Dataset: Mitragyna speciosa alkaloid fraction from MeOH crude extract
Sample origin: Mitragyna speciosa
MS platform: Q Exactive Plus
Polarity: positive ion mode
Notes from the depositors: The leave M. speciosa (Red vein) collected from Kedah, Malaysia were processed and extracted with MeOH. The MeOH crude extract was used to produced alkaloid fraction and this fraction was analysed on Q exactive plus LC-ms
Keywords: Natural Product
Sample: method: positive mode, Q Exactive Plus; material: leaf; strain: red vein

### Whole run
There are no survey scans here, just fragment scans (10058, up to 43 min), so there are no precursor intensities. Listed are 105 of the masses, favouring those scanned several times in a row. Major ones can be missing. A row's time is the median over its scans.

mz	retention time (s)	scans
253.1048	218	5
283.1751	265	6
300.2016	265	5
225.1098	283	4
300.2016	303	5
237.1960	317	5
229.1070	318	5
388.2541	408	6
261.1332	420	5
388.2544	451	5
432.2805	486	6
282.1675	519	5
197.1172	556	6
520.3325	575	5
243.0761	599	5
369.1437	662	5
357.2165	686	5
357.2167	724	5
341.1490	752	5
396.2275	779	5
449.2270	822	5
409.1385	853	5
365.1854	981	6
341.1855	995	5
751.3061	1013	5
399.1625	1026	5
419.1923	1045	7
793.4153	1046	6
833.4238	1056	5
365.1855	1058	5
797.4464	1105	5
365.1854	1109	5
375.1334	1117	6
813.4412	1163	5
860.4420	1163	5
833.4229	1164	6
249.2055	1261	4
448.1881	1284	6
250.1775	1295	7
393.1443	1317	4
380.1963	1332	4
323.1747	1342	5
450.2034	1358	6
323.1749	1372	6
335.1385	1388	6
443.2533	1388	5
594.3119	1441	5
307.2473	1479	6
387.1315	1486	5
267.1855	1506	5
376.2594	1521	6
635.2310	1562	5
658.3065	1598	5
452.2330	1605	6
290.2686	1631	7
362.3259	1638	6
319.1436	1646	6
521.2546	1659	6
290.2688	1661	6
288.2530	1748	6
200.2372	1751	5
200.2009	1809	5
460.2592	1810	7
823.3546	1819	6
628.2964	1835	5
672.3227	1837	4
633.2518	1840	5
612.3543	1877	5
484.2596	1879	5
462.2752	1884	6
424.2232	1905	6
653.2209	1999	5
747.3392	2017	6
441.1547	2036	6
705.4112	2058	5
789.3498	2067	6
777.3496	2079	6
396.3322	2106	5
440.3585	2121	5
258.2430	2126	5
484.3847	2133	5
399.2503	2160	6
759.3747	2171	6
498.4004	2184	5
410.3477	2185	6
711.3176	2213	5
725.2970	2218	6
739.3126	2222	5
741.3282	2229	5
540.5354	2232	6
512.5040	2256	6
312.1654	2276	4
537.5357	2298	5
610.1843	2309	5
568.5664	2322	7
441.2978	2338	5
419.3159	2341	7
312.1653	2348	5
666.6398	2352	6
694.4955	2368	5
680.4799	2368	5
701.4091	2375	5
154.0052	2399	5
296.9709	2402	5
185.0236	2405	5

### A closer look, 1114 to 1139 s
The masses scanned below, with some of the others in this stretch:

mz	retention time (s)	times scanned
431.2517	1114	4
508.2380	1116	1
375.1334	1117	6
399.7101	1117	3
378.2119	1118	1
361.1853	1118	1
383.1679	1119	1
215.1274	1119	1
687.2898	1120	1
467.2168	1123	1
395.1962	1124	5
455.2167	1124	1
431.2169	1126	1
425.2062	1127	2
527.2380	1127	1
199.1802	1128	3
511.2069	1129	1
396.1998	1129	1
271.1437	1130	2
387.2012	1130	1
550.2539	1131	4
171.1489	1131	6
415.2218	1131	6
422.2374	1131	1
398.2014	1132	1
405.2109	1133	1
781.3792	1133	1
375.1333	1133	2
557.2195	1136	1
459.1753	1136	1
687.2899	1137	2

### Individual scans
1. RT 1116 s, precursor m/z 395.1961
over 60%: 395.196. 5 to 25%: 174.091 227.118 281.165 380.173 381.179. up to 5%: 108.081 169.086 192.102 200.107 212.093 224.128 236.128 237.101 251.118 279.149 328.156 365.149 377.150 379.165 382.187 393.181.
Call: Ion C23H27N2O4+, likely [M+H]+ of C23H26N2O4; structure open.
Fragment ions:
  108.081 C7H10N+
  169.086 C9H13O3+
  174.091 C11H12NO+
  192.102 C11H14NO2+
  200.107 C13H14NO+ (loss of C10H13NO3)
  212.093 C13H12N2O+•
  224.128 C12H18NO3+ (loss of C11H9NO)
  227.118 C14H15N2O+ (loss of C9H12O3)
  236.128 C13H18NO3+ (loss of C10H9NO)
  237.101 C15H13N2O+ (loss of C8H14O3)
  251.118 C16H15N2O+ (loss of C7H12O3)
  279.149 C18H19N2O+ (loss of C5H8O3)
  281.165 C18H21N2O+ (loss of C5H6O3)
  328.156 C19H22NO4+ (loss of C4H5N)
  365.149 C21H21N2O4+ (loss of C2H6)
  379.165 C22H23N2O4+ (loss of CH4)
  380.173 C22H24N2O4+•
  381.179 C22H25N2O4+ (loss of CH2)
  382.187 C22H26N2O4+•
  395.196 C23H27N2O4+ precursor

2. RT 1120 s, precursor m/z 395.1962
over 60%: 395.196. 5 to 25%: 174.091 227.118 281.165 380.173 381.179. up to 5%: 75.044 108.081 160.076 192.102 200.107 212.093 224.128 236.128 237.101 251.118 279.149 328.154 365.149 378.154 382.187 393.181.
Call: Ion C23H27N2O4+, likely [M+H]+ of C23H26N2O4; structure open.
Fragment ions:
  75.044 C3H7O2+
  108.081 C7H10N+
  160.076 C10H10NO+
  174.091 C11H12NO+
  192.102 C11H14NO2+
  200.107 C13H14NO+ (loss of C10H13NO3)
  212.093 C10H14NO4+ (loss of C13H13N)
  224.128 C12H18NO3+ (loss of C11H9NO)
  227.118 C14H15N2O+ (loss of C9H12O3)
  236.128 C13H18NO3+ (loss of C10H9NO)
  237.101 C15H13N2O+ (loss of C8H14O3)
  251.118 C16H15N2O+ (loss of C7H12O3)
  279.149 C18H19N2O+ (loss of C5H8O3)
  281.165 C18H21N2O+ (loss of C5H6O3)
  328.154 C19H22NO4+ (loss of C4H5N)
  365.149 C21H21N2O4+ (loss of C2H6)
  380.173 C22H24N2O4+•
  381.179 C22H25N2O4+ (loss of CH2)
  395.196 C23H27N2O4+ precursor

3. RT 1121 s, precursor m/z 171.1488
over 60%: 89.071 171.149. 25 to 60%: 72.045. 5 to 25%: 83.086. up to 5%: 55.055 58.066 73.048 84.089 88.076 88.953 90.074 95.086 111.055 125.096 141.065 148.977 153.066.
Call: Ion C9H19N2O+, likely [M+H]+ of C9H18N2O; structure open.
Fragment ions:
  55.055 C4H7+ (loss of C5H12N2O)
  72.045 C3H6NO+ (loss of C6H13N)
  83.086 C6H11+ (loss of C3H8N2O)
  89.071 C3H9N2O+ (loss of C6H10)
  171.149 C9H19N2O+ precursor
Chance of each structure for C9H18N2O [M+H]+:
  3-Cyclohexyl-1,1-dimethylurea, CN(C)C(=O)NC1CCCCC1 0.14
  none of these 0.86

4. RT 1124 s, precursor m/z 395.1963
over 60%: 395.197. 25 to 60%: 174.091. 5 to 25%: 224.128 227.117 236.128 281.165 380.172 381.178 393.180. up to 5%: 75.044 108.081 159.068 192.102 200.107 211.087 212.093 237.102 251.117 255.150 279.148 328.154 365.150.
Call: Ion C23H27N2O4+, likely [M+H]+ of C23H26N2O4; structure open.
Fragment ions:
  75.044 C3H7O2+
  108.081 C7H10N+
  174.091 C11H12NO+
  192.102 C11H14NO2+
  200.107 C13H14NO+ (loss of C10H13NO3)
  211.087 C13H11N2O+ (loss of C10H16O3)
  212.093 C10H14NO4+ (loss of C13H13N)
  224.128 C12H18NO3+ (loss of C11H9NO)
  227.117 C14H15N2O+ (loss of C9H12O3)
  236.128 C13H18NO3+ (loss of C10H9NO)
  237.102 C15H13N2O+ (loss of C8H14O3)
  251.117 C16H15N2O+ (loss of C7H12O3)
  255.150 C16H19N2O+ (loss of C7H8O3)
  279.148 C18H19N2O+ (loss of C5H8O3)
  281.165 C18H21N2O+ (loss of C5H6O3)
  328.154 C19H22NO4+ (loss of C4H5N)
  365.150 C21H21N2O4+ (loss of C2H6)
  380.172 C22H24N2O4+•
  395.197 C23H27N2O4+ precursor

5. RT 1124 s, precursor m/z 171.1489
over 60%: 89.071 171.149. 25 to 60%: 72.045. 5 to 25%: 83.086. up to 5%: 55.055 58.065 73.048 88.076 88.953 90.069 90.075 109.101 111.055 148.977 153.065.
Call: Ion C9H19N2O+, likely [M+H]+ of C9H18N2O; structure open.
Fragment ions:
  55.055 C4H7+ (loss of C5H12N2O)
  72.045 C3H6NO+ (loss of C6H13N)
  83.086 C6H11+ (loss of C3H8N2O)
  89.071 C3H9N2O+ (loss of C6H10)
  171.149 C9H19N2O+ precursor
Chance of each structure for C9H18N2O [M+H]+:
  3-Cyclohexyl-1,1-dimethylurea, CN(C)C(=O)NC1CCCCC1 0.14
  none of these 0.86

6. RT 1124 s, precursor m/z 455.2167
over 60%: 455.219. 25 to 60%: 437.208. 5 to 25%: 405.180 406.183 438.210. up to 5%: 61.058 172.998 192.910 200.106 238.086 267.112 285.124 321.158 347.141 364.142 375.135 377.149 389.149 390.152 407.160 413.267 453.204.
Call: Likely beta-Funaltrexamine, COC(=O)C=CC(=O)NC1CCC2(O)C3Cc4ccc(O)c5c4C2(CCN3CC2CC2)C1O5 (C25H30N2O6, [M+H]+).
Fragment ions:
  238.086 C15H12NO2+
  267.112 C16H15N2O2+ (loss of C9H16O4)
  285.124 C16H17N2O3+ (loss of C9H14O3)
  375.135 C22H19N2O4+
  377.149 C22H21N2O4+
  389.149 C23H21N2O4+
  405.180 C24H25N2O4+
  407.160 C23H23N2O5+
  437.208 C25H29N2O5+ (loss of H2O)
  455.219 C25H31N2O6+ precursor
Chance of each structure for C25H30N2O6 [M+H]+:
  beta-Funaltrexamine, COC(=O)C=CC(=O)NC1CCC2(O)C3Cc4ccc(O)c5c4C2(CCN3CC2CC2)C1O5 0.72
  none of these 0.28

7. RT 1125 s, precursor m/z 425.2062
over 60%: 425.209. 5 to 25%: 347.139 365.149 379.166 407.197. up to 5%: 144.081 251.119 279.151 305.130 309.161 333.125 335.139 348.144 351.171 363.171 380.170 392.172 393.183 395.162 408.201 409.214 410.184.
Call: Best ion formula, uncertain: C24H29N2O5+.
Fragment ions:
  144.081 C10H10N+
  251.119 C16H15N2O+ (loss of C8H14O4)
  279.151 C18H19N2O+ (loss of C6H10O4)
  305.130 C19H17N2O2+ (loss of C5H12O3)
  309.161 C19H21N2O2+ (loss of C5H8O3)
  335.139 C20H19N2O3+ (loss of C4H10O2)
  347.139 C21H19N2O3+
  351.171 C21H23N2O3+ (loss of C3H6O2)
  363.171 C22H23N2O3+ (loss of C2H6O2)
  365.149 C21H21N2O4+ (loss of C3H8O)
  379.166 C22H23N2O4+ (loss of C2H6O)
  392.172 C23H24N2O4+•
  393.183 C23H25N2O4+ (loss of CH4O)
  395.162 C22H23N2O5+ (loss of C2H6)
  407.197 C24H27N2O4+ (loss of H2O)
  410.184 C23H26N2O5+•
  425.209 C24H29N2O5+ precursor

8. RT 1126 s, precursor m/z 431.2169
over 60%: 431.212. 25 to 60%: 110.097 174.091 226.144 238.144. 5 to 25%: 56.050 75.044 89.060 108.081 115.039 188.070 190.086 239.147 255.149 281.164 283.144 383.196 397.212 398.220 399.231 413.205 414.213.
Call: Losses from the precursor: H2O to 413.205. Candidate ion formulas, none certain: C23H31N2O6+, score 0.69. Top candidate: [M+H]+ of C23H30N2O6. Under C23H31N2O6+: assigned product ions: 413.205 C23H29N2O5+, 383.196 C22H27N2O4+, 283.144 C17H19N2O2+, 281.164 C18H21N2O+, 255.149 C16H19N2O+, 238.144 C13H20NO3+, 226.144 C12H20NO3+, 190.086 C11H12NO2+, 188.070 C11H10NO2+, 174.091 C11H12NO+, 115.039 C5H7O3+, 110.097 C7H12N+, 108.081 C7H10N+, 75.044 C3H7O2+, 56.050 C3H6N+. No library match.

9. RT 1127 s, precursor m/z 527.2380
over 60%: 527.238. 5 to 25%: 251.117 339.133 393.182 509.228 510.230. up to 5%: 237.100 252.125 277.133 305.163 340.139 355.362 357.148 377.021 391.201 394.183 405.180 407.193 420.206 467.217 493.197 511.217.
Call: Losses from the precursor: H2O to 509.228, C2H4O2 to 467.217. Formula: undetermined. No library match.

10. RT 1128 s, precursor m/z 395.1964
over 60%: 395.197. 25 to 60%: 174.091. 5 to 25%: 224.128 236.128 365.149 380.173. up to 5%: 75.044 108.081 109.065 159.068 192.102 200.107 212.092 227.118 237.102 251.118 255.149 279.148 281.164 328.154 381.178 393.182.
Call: Ion C23H27N2O4+, likely [M+H]+ of C23H26N2O4; structure open.
Fragment ions:
  75.044 C3H7O2+
  108.081 C7H10N+
  109.065 C7H9O+
  174.091 C11H12NO+
  192.102 C11H14NO2+
  200.107 C13H14NO+ (loss of C10H13NO3)
  212.092 C10H14NO4+ (loss of C13H13N)
  224.128 C12H18NO3+ (loss of C11H9NO)
  227.118 C14H15N2O+ (loss of C9H12O3)
  236.128 C13H18NO3+ (loss of C10H9NO)
  237.102 C15H13N2O+ (loss of C8H14O3)
  251.118 C16H15N2O+ (loss of C7H12O3)
  255.149 C16H19N2O+ (loss of C7H8O3)
  279.148 C18H19N2O+ (loss of C5H8O3)
  281.164 C18H21N2O+ (loss of C5H6O3)
  328.154 C19H22NO4+ (loss of C4H5N)
  365.149 C21H21N2O4+ (loss of C2H6)
  380.173 C22H24N2O4+•
  395.197 C23H27N2O4+ precursor

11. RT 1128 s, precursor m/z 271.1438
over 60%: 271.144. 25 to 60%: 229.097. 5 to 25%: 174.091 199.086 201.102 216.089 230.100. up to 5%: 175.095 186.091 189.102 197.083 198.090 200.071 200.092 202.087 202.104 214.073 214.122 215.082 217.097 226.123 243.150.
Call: Ion C16H19N2O2+, likely [M+H]+ of C16H18N2O2; structure open. Class: Indoles and derivatives.
Fragment ions:
  174.091 C11H12NO+ (loss of C5H7NO)
  189.102 C11H13N2O+ (loss of C5H6O)
  199.086 C12H11N2O+ (loss of C4H8O)
  200.071 C12H10NO2+ (loss of C4H9N)
  201.102 C12H13N2O+ (loss of C4H6O)
  202.087 C12H12NO2+ (loss of C4H7N)
  215.082 C12H11N2O2+ (loss of C4H8)
  216.089 C12H12N2O2+•
  217.097 C12H13N2O2+ (loss of C4H6)
  226.123 C15H16NO+ (loss of CH3NO)
  229.097 C13H13N2O2+ (loss of C3H6)
  243.150 C15H19N2O+ (loss of CO)
  271.144 C16H19N2O2+ precursor

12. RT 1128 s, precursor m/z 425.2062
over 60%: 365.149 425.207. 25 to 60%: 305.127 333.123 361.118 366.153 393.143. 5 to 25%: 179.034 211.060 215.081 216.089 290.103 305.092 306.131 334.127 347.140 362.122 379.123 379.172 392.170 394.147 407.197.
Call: Ion C24H29N2O5+, likely [M+H]+ of C24H28N2O5; structure open.

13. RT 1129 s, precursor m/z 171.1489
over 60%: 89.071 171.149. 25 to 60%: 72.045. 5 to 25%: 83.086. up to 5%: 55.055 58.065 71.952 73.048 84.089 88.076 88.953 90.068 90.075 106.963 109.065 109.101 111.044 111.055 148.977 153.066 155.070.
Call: Ion C9H19N2O+, likely [M+H]+ of C9H18N2O; structure open.
Fragment ions:
  55.055 C4H7+ (loss of C5H12N2O)
  72.045 C3H6NO+ (loss of C6H13N)
  83.086 C6H11+ (loss of C3H8N2O)
  89.071 C3H9N2O+ (loss of C6H10)
  171.149 C9H19N2O+ precursor
Chance of each structure for C9H18N2O [M+H]+:
  3-Cyclohexyl-1,1-dimethylurea, CN(C)C(=O)NC1CCCCC1 0.14
  none of these 0.86

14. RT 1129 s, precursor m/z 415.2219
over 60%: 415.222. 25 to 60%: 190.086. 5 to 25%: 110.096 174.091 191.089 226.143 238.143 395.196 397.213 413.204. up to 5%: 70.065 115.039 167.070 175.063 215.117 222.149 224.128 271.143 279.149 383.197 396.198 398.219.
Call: 7-Hydroxymitragynine, CCC1CN2CCC3(O)C(=Nc4cccc(OC)c43)C2CC1C(=COC)C(=O)OC or a close isomer (C23H30N2O5, [M+H]+).
Fragment ions:
  70.065 C4H8N+
  110.096 C7H12N+
  115.039 C5H7O3+
  167.070 C9H11O3+
  174.091 C11H12NO+
  190.086 C11H12NO2+
  215.117 C13H15N2O+
  222.149 C13H20NO2+ (loss of C10H11NO3)
  224.128 C12H18NO3+ (loss of C11H13NO2)
  226.143 C12H20NO3+ (loss of C11H11NO2)
  238.143 C13H20NO3+ (loss of C10H11NO2)
  271.143 C16H19N2O2+ (loss of C7H12O3)
  279.149 C18H19N2O+ (loss of C5H12O4)
  383.197 C22H27N2O4+ (loss of CH4O)
  397.213 C23H29N2O4+ (loss of H2O)
  415.222 C23H31N2O5+ precursor

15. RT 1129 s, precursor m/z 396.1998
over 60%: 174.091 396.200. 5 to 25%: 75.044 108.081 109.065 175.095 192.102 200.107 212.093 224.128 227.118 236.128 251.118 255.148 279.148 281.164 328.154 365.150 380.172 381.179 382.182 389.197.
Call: Ion C23H27N2O4+, likely [M+H]+ of C23H26N2O4; structure open. The selected precursor is its M+1 isotope peak.

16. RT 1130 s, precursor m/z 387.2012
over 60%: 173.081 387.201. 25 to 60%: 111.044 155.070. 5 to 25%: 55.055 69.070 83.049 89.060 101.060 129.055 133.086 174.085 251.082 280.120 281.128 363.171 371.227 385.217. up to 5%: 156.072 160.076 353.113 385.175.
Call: [M+H]+ of C19H30O8; a weak lead is CC1(C)COC(=O)CCCCC(=O)OCCOC(=O)CCCCC(=O)OC1 or something close to it. Class: Carboxylic acids and derivatives.
Fragment ions:
  55.055 C4H7+
  69.070 C5H9+
  83.049 C5H7O+
  89.060 C4H9O2+
  101.060 C5H9O2+
  111.044 C6H7O2+
  129.055 C6H9O3+
  133.086 C6H13O3+
  155.070 C8H11O3+
  173.081 C8H13O4+
  387.201 C19H31O8+ precursor
Chance of each structure for C19H30O8 [M+H]+:
  CC1(C)COC(=O)CCCCC(=O)OCCOC(=O)CCCCC(=O)OC1 0.37
  none of these 0.63

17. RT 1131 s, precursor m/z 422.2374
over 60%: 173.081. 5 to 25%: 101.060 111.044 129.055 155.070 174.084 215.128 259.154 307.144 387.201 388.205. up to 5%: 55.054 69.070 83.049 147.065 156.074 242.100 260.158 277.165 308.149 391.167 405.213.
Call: Ion C19H36NO9+, likely [M+NH4]+ of C19H32O9; structure open.
Fragment ions:
  101.060 C5H9O2+
  111.044 C6H7O2+
  129.055 C6H9O3+
  155.070 C8H11O3+
  173.081 C8H13O4+
  215.128 C11H19O4+
  259.154 C13H23O5+ (loss of C6H13NO4)
  387.201 C19H31O8+ (loss of H2O + NH3)

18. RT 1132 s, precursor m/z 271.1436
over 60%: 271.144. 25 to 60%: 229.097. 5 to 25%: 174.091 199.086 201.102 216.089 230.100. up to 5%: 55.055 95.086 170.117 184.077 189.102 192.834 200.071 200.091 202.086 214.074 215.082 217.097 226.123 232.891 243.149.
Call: Ion C16H19N2O2+, likely [M+H]+ of C16H18N2O2; structure open. Class: Indoles and derivatives.
Fragment ions:
  55.055 C4H7+
  174.091 C11H12NO+ (loss of C5H7NO)
  184.077 C12H10NO+ (loss of C4H9NO)
  189.102 C11H13N2O+ (loss of C5H6O)
  199.086 C12H11N2O+ (loss of C4H8O)
  200.071 C12H10NO2+ (loss of C4H9N)
  201.102 C12H13N2O+ (loss of C4H6O)
  202.086 C12H12NO2+ (loss of C4H7N)
  215.082 C12H11N2O2+ (loss of C4H8)
  216.089 C12H12N2O2+•
  217.097 C12H13N2O2+ (loss of C4H6)
  226.123 C15H16NO+ (loss of CH3NO)
  229.097 C13H13N2O2+ (loss of C3H6)
  243.149 C15H19N2O+ (loss of CO)
  271.144 C16H19N2O2+ precursor

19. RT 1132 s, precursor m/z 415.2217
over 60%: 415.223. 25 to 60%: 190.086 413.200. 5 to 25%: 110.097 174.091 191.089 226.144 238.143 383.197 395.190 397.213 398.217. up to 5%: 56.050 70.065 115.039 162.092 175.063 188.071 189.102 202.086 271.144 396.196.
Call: 7-Hydroxymitragynine, CCC1CN2CCC3(O)C(=Nc4cccc(OC)c43)C2CC1C(=COC)C(=O)OC or a close isomer (C23H30N2O5, [M+H]+).
Fragment ions:
  56.050 C3H6N+
  70.065 C4H8N+
  110.097 C7H12N+
  115.039 C5H7O3+
  162.092 C10H12NO+
  174.091 C11H12NO+
  188.071 C11H10NO2+
  189.102 C11H13N2O+
  190.086 C11H12NO2+
  202.086 C12H12NO2+
  226.144 C12H20NO3+ (loss of C11H11NO2)
  238.143 C13H20NO3+ (loss of C10H11NO2)
  271.144 C16H19N2O2+ (loss of C7H12O3)
  383.197 C22H27N2O4+ (loss of CH4O)
  397.213 C23H29N2O4+ (loss of H2O)
  415.223 C23H31N2O5+ precursor

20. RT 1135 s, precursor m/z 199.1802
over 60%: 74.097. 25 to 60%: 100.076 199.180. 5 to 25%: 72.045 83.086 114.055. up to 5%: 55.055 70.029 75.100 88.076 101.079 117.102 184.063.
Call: Ion C11H23N2O+, likely [M+H]+ of C11H22N2O; structure open. Class: Organic carbonic acids and derivatives.
Fragment ions:
  72.045 C3H6NO+ (loss of C8H17N)
  74.097 C4H12N+ (loss of C7H11NO)
  83.086 C6H11+ (loss of C5H12N2O)
  100.076 C5H10NO+ (loss of C6H13N)
  199.180 C11H23N2O+ precursor
Chance of each structure for C11H22N2O [M+H]+:
  3-cyclohexyl-1,1-diethylurea, CCN(CC)C(=O)NC1CCCCC1 0.20
  none of these 0.80

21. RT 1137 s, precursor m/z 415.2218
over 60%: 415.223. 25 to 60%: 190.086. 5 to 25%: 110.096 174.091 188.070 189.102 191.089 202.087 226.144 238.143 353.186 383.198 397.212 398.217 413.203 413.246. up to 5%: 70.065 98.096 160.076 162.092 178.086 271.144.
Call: 7-Hydroxymitragynine, CCC1CN2CCC3(O)C(=Nc4cccc(OC)c43)C2CC1C(=COC)C(=O)OC or a close isomer (C23H30N2O5, [M+H]+).
Fragment ions:
  70.065 C4H8N+
  98.096 C6H12N+
  110.096 C7H12N+
  160.076 C10H10NO+
  162.092 C10H12NO+
  174.091 C11H12NO+
  178.086 C10H12NO2+
  188.070 C11H10NO2+
  189.102 C11H13N2O+
  190.086 C11H12NO2+
  202.087 C12H12NO2+
  226.144 C12H20NO3+ (loss of C11H11NO2)
  238.143 C13H20NO3+ (loss of C10H11NO2)
  271.144 C16H19N2O2+ (loss of C7H12O3)
  353.186 C21H25N2O3+ (loss of C2H6O2)
  383.198 C22H27N2O4+ (loss of CH4O)
  397.212 C23H29N2O4+ (loss of H2O)
  415.223 C23H31N2O5+ precursor

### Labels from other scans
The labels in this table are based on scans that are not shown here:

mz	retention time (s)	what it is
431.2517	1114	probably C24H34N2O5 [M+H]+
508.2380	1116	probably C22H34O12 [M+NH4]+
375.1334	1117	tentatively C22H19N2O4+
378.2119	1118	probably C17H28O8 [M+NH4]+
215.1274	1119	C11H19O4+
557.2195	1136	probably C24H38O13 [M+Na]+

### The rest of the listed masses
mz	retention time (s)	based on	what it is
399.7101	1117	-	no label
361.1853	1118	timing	probably [M+H]+ of the molecule that gives 378.2119 (C17H28O8)
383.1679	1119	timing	probably [M+Na]+ of the molecule that gives 378.2119 (C17H28O8)
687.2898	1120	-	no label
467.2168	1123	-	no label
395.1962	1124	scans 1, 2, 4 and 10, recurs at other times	probably C23H26N2O4 [M+H]+ (perhaps background, or a peak's tail)
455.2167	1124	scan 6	likely beta-Funaltrexamine, C25H30N2O6 [M+H]+
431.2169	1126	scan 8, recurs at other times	no label (perhaps background, or a peak's tail)
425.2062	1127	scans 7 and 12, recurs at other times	probably C24H28N2O5 [M+H]+ (perhaps background, or a peak's tail)
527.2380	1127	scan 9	no label
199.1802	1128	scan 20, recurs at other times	probably C11H22N2O [M+H]+ (perhaps background, or a peak's tail)
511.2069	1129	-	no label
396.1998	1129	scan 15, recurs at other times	perhaps an isotope peak of C23H27N2O4+ (perhaps background, or a peak's tail)
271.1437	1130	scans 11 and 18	probably C16H18N2O2 [M+H]+
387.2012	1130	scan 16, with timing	tentatively CC1(C)COC(=O)CCCCC(=O)OCCOC(=O)CCCCC(=O)OC1 or an isomer, C19H30O8 [M+H]+, usually a lab contaminant, though it may just be [M+H-H2O]+ of the molecule that gives 422.2374 (C19H32O9)
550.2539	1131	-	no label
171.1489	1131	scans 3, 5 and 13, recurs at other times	probably C9H18N2O [M+H]+ (perhaps background, or a peak's tail)
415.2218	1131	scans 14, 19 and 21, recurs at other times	7-Hydroxymitragynine or an isomer, C23H30N2O5 [M+H]+ (perhaps background, or a peak's tail)
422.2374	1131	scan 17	probably C19H32O9 [M+NH4]+
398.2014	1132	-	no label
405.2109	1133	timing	probably [M+H]+ of the molecule that gives 422.2374 (C19H32O9)
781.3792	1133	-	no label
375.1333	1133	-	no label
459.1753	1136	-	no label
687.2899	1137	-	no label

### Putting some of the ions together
- At 1118 s, 3 masses probably come from one molecule, C17H28O8: 378.2119 [M+NH4]+, 361.1853 [M+H]+ and 383.1679 [M+Na]+.
- At 1131 s, 2 masses probably come from one molecule, C19H32O9: 422.2374 [M+NH4]+ and 405.2109 [M+H]+.